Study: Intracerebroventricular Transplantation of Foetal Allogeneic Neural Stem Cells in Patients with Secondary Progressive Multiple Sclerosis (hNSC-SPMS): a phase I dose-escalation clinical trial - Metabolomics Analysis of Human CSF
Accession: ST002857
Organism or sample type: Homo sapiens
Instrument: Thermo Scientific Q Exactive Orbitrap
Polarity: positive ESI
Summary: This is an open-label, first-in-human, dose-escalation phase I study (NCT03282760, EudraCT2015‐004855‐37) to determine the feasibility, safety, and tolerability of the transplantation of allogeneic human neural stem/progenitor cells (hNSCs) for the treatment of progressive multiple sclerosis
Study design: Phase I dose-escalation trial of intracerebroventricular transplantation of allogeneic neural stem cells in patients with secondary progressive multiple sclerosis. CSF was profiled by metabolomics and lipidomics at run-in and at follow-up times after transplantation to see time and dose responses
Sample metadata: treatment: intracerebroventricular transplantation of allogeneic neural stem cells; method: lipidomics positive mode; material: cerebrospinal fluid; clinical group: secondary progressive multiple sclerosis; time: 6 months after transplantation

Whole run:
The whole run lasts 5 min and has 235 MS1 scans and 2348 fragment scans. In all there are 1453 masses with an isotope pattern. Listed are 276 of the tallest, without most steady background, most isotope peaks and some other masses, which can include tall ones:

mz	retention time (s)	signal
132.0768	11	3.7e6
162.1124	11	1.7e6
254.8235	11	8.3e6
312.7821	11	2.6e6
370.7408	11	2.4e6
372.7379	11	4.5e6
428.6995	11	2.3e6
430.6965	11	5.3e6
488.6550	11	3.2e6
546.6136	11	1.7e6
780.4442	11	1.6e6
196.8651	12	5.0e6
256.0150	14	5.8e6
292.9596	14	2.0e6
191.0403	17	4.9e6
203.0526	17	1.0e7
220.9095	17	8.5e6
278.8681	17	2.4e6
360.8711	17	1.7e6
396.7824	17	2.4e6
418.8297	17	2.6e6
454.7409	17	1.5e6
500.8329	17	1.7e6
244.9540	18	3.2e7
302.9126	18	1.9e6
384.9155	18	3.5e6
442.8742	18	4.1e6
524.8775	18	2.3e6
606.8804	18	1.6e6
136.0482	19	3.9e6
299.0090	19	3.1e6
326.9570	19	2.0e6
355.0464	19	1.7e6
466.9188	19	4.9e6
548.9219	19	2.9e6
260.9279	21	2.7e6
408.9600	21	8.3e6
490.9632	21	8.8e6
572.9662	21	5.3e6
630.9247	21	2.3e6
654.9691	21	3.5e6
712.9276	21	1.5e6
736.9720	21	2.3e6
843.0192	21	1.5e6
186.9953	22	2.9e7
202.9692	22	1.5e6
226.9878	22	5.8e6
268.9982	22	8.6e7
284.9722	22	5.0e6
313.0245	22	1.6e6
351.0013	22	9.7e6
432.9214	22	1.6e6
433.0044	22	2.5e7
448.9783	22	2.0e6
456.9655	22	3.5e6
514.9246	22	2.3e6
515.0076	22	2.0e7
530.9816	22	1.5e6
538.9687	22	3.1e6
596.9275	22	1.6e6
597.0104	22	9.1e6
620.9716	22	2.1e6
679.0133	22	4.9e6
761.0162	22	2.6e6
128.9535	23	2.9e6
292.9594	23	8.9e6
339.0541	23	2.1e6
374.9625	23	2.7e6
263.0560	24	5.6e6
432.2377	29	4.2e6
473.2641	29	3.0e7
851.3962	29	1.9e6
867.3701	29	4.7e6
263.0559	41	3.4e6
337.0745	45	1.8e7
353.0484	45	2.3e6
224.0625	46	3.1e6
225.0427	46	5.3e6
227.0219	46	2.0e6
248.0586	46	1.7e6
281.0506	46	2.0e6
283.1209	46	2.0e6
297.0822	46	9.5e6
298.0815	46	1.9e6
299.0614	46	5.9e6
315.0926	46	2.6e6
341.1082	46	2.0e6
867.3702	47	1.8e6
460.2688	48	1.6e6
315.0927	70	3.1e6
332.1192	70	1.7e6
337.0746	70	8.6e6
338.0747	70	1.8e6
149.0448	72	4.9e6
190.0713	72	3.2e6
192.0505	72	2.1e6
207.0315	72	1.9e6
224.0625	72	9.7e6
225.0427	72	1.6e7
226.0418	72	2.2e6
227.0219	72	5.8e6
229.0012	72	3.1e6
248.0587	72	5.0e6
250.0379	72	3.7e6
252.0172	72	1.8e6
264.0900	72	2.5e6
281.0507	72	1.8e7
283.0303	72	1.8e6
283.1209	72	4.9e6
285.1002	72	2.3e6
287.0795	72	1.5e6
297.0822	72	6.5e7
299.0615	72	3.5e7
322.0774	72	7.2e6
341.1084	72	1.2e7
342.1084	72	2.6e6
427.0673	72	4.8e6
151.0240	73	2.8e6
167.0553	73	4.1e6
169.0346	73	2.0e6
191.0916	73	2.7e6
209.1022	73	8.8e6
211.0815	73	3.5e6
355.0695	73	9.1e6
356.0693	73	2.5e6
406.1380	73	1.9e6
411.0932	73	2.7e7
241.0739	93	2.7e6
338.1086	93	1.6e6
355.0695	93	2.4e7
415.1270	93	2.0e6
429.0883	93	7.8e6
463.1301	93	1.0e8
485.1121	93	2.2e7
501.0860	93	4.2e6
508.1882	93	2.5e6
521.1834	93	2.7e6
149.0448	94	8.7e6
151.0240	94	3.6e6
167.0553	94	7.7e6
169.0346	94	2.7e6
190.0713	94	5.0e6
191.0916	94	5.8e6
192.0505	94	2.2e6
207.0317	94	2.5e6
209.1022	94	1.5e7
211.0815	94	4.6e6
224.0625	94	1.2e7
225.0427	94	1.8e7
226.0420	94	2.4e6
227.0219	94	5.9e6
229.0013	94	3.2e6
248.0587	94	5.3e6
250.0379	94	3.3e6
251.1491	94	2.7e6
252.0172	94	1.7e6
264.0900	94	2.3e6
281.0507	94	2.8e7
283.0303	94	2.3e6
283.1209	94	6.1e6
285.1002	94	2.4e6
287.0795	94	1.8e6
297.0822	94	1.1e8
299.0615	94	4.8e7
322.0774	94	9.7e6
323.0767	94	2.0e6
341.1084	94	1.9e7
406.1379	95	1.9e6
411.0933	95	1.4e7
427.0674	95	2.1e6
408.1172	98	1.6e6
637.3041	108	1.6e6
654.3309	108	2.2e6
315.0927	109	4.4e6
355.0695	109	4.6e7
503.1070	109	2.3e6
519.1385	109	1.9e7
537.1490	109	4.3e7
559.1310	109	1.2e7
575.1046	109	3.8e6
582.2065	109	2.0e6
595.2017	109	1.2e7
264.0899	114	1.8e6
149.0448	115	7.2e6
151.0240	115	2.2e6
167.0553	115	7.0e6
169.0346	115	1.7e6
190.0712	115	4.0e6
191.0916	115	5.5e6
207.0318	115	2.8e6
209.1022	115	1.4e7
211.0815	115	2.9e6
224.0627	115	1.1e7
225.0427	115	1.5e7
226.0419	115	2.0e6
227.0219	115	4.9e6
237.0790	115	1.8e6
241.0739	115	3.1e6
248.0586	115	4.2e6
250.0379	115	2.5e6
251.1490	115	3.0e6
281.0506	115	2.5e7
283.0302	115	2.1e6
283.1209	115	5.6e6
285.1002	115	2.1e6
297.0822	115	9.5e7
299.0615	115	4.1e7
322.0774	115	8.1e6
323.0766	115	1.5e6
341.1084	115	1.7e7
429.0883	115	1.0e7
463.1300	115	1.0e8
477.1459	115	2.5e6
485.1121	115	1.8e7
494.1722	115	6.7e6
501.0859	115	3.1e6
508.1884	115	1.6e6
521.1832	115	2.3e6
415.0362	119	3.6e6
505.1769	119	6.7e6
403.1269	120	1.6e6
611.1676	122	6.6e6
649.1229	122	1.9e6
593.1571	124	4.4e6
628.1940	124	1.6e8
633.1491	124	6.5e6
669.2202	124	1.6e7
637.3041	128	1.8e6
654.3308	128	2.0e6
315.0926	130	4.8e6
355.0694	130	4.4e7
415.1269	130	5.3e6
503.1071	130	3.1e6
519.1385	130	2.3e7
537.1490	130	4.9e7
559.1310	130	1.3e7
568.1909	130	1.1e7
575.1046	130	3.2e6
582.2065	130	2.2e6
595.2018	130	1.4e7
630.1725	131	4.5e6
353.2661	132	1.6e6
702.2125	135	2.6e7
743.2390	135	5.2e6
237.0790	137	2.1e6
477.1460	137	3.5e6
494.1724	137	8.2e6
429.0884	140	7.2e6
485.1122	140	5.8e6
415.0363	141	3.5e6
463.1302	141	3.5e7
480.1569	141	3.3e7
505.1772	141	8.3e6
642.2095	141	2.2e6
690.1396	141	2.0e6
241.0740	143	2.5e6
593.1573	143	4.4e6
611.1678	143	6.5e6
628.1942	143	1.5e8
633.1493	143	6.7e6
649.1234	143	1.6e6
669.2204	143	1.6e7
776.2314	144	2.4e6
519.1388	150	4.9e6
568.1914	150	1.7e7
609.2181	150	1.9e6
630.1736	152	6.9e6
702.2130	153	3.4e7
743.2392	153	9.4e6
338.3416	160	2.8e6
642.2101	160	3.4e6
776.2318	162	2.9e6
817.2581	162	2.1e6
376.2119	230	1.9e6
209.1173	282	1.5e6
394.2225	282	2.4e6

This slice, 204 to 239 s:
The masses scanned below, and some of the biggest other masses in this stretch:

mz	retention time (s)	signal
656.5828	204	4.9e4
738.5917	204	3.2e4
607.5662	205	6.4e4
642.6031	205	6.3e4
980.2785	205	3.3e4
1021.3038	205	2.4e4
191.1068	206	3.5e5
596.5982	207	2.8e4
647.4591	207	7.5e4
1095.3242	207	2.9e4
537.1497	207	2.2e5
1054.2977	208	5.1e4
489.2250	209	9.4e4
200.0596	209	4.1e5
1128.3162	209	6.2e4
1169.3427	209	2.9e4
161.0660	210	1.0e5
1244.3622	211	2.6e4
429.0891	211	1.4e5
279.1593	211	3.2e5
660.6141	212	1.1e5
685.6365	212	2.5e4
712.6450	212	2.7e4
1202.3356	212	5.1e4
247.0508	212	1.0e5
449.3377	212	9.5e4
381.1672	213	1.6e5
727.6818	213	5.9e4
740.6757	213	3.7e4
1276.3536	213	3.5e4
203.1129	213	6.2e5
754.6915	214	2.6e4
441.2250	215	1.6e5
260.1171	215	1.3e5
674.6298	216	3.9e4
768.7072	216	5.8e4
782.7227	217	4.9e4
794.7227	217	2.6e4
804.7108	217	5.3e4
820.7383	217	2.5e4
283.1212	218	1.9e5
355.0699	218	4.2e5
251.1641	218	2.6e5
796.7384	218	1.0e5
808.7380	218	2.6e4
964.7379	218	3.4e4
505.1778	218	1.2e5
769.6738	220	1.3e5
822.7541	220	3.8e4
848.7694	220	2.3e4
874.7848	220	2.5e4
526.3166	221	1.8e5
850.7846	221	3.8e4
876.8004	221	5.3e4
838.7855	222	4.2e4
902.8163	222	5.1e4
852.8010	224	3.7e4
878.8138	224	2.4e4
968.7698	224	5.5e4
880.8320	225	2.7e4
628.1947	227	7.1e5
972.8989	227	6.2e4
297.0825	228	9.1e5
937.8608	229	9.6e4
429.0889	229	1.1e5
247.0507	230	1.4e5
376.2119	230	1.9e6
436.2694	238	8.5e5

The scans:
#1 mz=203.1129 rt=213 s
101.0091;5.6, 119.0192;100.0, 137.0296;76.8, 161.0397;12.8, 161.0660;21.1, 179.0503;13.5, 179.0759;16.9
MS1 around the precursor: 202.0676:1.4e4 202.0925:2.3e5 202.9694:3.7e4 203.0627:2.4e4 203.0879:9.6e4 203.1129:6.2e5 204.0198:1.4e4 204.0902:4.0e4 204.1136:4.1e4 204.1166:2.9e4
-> Probably not a sample metabolite as such: magnesium adduct ion, MgC8H19O4+. Estimated probability 0.80.

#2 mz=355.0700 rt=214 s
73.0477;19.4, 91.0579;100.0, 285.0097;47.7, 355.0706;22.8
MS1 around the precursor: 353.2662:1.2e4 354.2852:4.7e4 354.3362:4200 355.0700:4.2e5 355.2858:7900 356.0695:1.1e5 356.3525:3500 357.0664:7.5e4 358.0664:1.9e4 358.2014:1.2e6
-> Reads as siloxane background ion. Estimated probability 0.95.

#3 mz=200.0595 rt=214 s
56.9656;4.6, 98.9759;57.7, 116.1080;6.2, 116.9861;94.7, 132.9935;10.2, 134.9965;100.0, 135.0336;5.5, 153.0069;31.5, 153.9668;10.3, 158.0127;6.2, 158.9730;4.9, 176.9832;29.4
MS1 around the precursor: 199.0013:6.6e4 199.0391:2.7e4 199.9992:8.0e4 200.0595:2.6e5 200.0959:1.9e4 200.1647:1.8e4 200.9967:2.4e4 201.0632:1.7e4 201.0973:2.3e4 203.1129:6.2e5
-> Probably not a sample metabolite as such: calcium adduct ion, CaC8H13N2Na+. Estimated probability 0.68.

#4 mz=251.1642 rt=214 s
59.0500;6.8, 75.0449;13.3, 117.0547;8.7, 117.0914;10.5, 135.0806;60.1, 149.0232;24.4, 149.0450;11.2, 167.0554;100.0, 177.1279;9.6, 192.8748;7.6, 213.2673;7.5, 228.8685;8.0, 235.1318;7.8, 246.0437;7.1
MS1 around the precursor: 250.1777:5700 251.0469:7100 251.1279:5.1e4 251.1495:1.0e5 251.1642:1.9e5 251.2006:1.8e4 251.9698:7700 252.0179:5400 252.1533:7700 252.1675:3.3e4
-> Tentative composition C15H23O3+. Some main peaks are unassigned, so the spectrum may be mixed. The spectrum may be mixed.

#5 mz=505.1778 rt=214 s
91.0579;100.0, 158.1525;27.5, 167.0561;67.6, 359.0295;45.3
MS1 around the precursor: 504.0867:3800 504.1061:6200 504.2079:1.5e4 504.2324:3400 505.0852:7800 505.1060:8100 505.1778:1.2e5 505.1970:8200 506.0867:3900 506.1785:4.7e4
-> Reads as siloxane background ion. Estimated probability 0.95.

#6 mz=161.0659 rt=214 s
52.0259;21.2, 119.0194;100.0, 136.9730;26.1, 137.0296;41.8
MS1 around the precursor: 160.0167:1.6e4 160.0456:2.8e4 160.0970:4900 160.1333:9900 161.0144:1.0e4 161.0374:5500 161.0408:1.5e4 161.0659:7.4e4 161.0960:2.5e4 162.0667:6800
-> Probably not a sample metabolite as such: magnesium adduct ion, MgC5H13O4+. Estimated probability 0.72.

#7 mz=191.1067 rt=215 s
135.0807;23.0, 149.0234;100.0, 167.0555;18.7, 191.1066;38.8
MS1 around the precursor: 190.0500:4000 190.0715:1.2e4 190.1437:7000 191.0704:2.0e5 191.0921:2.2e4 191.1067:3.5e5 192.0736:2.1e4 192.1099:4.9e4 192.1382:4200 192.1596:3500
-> Ion formula C12H15O2+; adduct and structure open. This ion alone may not settle the call. Some main peaks are unassigned, so the spectrum may be mixed.

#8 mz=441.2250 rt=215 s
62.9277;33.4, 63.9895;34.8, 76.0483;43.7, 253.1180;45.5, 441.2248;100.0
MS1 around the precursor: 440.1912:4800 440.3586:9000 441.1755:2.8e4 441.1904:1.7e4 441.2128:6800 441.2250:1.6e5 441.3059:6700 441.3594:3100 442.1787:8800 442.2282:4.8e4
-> Ion formula C24H34NaO6+; adduct and structure open. This ion alone may not settle the call.

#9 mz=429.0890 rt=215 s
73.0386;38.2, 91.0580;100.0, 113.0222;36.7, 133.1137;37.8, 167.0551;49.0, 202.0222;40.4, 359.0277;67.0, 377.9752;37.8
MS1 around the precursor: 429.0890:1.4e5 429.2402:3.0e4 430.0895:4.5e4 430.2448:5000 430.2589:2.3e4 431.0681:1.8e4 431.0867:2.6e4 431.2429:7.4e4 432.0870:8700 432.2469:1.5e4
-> Reads as siloxane background ion. A better scan would help confirm this. Estimated probability 0.93.

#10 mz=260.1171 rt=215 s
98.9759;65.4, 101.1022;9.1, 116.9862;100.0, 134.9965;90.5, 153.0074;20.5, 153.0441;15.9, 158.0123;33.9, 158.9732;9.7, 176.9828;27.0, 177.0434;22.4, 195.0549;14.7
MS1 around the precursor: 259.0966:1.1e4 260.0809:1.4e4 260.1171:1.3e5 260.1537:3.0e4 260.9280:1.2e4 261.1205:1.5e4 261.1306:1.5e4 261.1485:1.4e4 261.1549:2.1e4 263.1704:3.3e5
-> Probably not a sample metabolite as such: calcium adduct ion, CaC10H22NO4+. Estimated probability 0.93.

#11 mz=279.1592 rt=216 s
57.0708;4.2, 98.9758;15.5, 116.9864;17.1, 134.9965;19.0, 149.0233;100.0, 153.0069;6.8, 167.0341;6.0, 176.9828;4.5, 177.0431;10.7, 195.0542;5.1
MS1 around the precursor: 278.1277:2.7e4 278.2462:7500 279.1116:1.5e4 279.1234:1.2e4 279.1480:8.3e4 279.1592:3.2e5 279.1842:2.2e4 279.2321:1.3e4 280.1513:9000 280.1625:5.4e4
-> Tentatively MEHP, CCCCC(CC)COC(=O)c1ccccc1C(=O)O (C16H22O4, [M+H]+). Estimated probability 0.55.
Ranked candidates for C16H22O4 [M+H]+:
- MEHP, CCCCC(CC)COC(=O)c1ccccc1C(=O)O 0.55
- Dibutyl phthalate, CCCCOC(=O)c1ccccc1C(=O)OCCCC 0.08
- Octyl hydrogen phthalate, CCCCCCCCOC(=O)c1ccccc1C(=O)O 0.06
- Diisobutyl phthalate, CC(C)COC(=O)c1ccccc1C(=O)OCC(C)C 0.04
- none of these 0.27
Annotated peaks:
- m/z 57.0708 C4H9+
- m/z 149.0233 C8H5O3+
- m/z 167.0341 C8H7O4+

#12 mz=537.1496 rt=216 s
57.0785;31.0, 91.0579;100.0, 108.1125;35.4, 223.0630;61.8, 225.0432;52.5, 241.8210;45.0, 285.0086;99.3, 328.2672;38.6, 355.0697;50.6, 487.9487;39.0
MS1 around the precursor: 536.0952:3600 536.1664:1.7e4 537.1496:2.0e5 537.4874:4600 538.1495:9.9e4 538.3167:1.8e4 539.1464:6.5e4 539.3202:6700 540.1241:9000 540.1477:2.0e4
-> Reads as siloxane background ion. Estimated probability 0.95.

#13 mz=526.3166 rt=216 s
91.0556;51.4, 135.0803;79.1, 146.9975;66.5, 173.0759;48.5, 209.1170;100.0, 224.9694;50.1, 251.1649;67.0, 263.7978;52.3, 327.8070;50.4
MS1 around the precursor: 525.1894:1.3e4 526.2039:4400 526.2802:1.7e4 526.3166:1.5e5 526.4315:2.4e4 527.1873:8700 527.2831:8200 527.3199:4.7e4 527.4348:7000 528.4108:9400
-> Ion formula C31H44NO6+; adduct and structure open. A better scan would help confirm this.

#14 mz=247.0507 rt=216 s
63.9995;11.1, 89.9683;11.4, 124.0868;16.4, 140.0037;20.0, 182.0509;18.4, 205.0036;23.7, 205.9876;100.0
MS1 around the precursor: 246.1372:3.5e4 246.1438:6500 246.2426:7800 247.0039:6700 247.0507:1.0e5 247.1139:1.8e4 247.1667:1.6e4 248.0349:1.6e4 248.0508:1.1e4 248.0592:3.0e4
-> Reads as inorganic or metal-containing ion. A better scan would help confirm this. Estimated probability 0.78.

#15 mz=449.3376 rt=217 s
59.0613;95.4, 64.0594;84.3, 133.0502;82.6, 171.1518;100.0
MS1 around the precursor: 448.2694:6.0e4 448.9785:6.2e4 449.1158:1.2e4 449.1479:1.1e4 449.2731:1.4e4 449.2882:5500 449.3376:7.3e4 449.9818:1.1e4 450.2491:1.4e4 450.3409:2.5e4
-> Tentative composition C26H45N2O4+. A better scan would help confirm this. Some main peaks are unassigned, so the spectrum may be mixed. The spectrum may be mixed.

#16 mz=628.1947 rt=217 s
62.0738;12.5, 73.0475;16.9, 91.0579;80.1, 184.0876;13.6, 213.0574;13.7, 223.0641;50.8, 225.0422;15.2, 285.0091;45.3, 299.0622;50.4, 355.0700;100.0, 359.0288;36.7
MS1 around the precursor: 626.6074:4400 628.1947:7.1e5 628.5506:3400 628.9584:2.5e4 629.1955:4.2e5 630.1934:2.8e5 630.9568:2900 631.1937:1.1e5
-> Reads as siloxane background ion. Estimated probability 0.95.

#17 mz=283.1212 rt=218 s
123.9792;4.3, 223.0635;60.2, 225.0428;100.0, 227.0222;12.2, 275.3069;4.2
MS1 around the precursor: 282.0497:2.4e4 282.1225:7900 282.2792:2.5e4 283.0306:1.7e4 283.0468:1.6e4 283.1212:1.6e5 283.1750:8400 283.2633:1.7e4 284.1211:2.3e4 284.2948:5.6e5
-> Reads as siloxane background ion. Estimated probability 0.95.

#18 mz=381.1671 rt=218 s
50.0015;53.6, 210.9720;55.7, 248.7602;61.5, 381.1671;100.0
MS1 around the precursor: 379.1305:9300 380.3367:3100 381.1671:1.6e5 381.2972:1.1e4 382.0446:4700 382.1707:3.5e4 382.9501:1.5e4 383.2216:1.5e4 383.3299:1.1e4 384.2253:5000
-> Ion formula C21H26NaO5+; adduct and structure open. This ion alone may not settle the call. Some main peaks are unassigned, so the spectrum may be mixed.

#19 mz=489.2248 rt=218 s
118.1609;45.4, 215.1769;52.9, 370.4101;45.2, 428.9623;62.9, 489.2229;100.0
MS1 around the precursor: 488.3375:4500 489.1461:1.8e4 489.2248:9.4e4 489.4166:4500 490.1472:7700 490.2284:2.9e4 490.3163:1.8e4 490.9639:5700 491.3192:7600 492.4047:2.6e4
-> Ion formula C28H34NaO6+; adduct and structure open. This ion alone may not settle the call. Some main peaks are unassigned, so the spectrum may be mixed.

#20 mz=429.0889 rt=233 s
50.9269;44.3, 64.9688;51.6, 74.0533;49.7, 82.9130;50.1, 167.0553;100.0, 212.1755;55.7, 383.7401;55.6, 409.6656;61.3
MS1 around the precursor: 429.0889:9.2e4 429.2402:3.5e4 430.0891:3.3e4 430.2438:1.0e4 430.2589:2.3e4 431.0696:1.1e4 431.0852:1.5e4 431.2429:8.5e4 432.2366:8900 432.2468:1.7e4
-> Reads as siloxane background ion. A better scan would help confirm this. Estimated probability 0.93.

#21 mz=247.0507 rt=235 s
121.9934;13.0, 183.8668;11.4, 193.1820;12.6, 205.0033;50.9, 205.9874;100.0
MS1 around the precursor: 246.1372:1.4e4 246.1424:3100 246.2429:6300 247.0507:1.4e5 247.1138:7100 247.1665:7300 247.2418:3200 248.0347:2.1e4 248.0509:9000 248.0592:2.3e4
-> Reads as metal adduct ion. Estimated probability 0.59.

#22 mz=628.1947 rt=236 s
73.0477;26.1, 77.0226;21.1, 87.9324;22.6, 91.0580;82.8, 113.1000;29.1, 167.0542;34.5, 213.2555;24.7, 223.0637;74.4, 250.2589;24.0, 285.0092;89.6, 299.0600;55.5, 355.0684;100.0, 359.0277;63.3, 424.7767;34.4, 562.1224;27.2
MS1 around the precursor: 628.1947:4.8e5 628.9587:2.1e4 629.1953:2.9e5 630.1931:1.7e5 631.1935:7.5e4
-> Reads as siloxane background ion. Estimated probability 0.95.

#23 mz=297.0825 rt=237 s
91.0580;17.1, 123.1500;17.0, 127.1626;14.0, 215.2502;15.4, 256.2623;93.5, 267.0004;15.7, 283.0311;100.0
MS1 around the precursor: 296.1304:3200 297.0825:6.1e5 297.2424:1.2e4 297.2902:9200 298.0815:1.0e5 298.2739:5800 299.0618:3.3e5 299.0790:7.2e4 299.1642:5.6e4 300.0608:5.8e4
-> Reads as metal adduct ion. Estimated probability 0.76.

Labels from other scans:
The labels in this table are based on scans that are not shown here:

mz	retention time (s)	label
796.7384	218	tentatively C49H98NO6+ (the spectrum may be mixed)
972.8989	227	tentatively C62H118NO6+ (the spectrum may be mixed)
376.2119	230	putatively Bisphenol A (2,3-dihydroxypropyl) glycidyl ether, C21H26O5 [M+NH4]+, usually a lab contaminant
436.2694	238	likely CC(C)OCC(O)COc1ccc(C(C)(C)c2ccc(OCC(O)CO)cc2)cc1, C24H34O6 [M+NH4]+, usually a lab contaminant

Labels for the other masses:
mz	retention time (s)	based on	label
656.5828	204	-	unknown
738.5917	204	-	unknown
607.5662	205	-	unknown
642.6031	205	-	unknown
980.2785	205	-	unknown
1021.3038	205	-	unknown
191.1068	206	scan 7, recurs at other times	probably C12H15O2+ (the spectrum may be mixed) (perhaps background, or a peak's tail)
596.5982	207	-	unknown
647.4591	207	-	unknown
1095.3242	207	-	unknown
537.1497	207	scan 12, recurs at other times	probably a siloxane background ion (perhaps background, or a peak's tail)
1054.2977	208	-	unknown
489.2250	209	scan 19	probably C28H34NaO6+ (the spectrum may be mixed)
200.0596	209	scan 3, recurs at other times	probably a calcium adduct ion (perhaps background, or a peak's tail)
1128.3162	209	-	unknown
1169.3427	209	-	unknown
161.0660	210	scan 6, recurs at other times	probably a magnesium adduct ion (perhaps background, or a peak's tail)
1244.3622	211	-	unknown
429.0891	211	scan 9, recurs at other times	probably a siloxane background ion (perhaps background, or a peak's tail)
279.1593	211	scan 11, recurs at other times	tentatively MEHP, C16H22O4 [M+H]+, usually a lab contaminant (perhaps background, or a peak's tail)
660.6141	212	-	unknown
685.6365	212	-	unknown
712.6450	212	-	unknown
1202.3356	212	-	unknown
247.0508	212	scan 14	probably an inorganic or metal-containing ion
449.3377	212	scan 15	tentatively C26H45N2O4+ (the spectrum may be mixed)
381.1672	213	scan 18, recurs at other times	probably C21H26NaO5+ (the spectrum may be mixed) (perhaps background, or a peak's tail)
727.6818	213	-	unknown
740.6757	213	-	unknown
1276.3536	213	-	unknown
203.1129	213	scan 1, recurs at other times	probably a magnesium adduct ion (perhaps background, or a peak's tail)
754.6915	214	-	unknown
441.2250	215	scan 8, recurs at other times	probably C24H34NaO6+ (perhaps background, or a peak's tail)
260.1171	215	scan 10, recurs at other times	probably a calcium adduct ion (perhaps background, or a peak's tail)
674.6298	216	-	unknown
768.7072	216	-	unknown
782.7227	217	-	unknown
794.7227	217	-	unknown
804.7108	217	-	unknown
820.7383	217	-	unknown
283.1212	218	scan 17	probably a siloxane background ion
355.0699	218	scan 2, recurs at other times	probably a siloxane background ion (perhaps background, or a peak's tail)
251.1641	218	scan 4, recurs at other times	tentatively C15H23O3+ (the spectrum may be mixed) (perhaps background, or a peak's tail)
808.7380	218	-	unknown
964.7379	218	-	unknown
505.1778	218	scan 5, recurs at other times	probably a siloxane background ion (perhaps background, or a peak's tail)
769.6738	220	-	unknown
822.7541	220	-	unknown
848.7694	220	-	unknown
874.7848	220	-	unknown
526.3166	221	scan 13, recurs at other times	probably C31H44NO6+ (perhaps background, or a peak's tail)
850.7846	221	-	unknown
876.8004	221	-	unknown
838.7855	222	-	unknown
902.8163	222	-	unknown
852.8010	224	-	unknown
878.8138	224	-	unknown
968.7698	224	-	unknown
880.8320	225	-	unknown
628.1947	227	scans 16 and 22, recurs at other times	probably a siloxane background ion (perhaps background, or a peak's tail)
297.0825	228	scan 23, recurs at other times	probably a metal adduct ion (perhaps background, or a peak's tail)
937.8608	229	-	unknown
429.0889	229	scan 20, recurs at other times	probably a siloxane background ion (perhaps background, or a peak's tail)
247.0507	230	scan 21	probably a metal adduct ion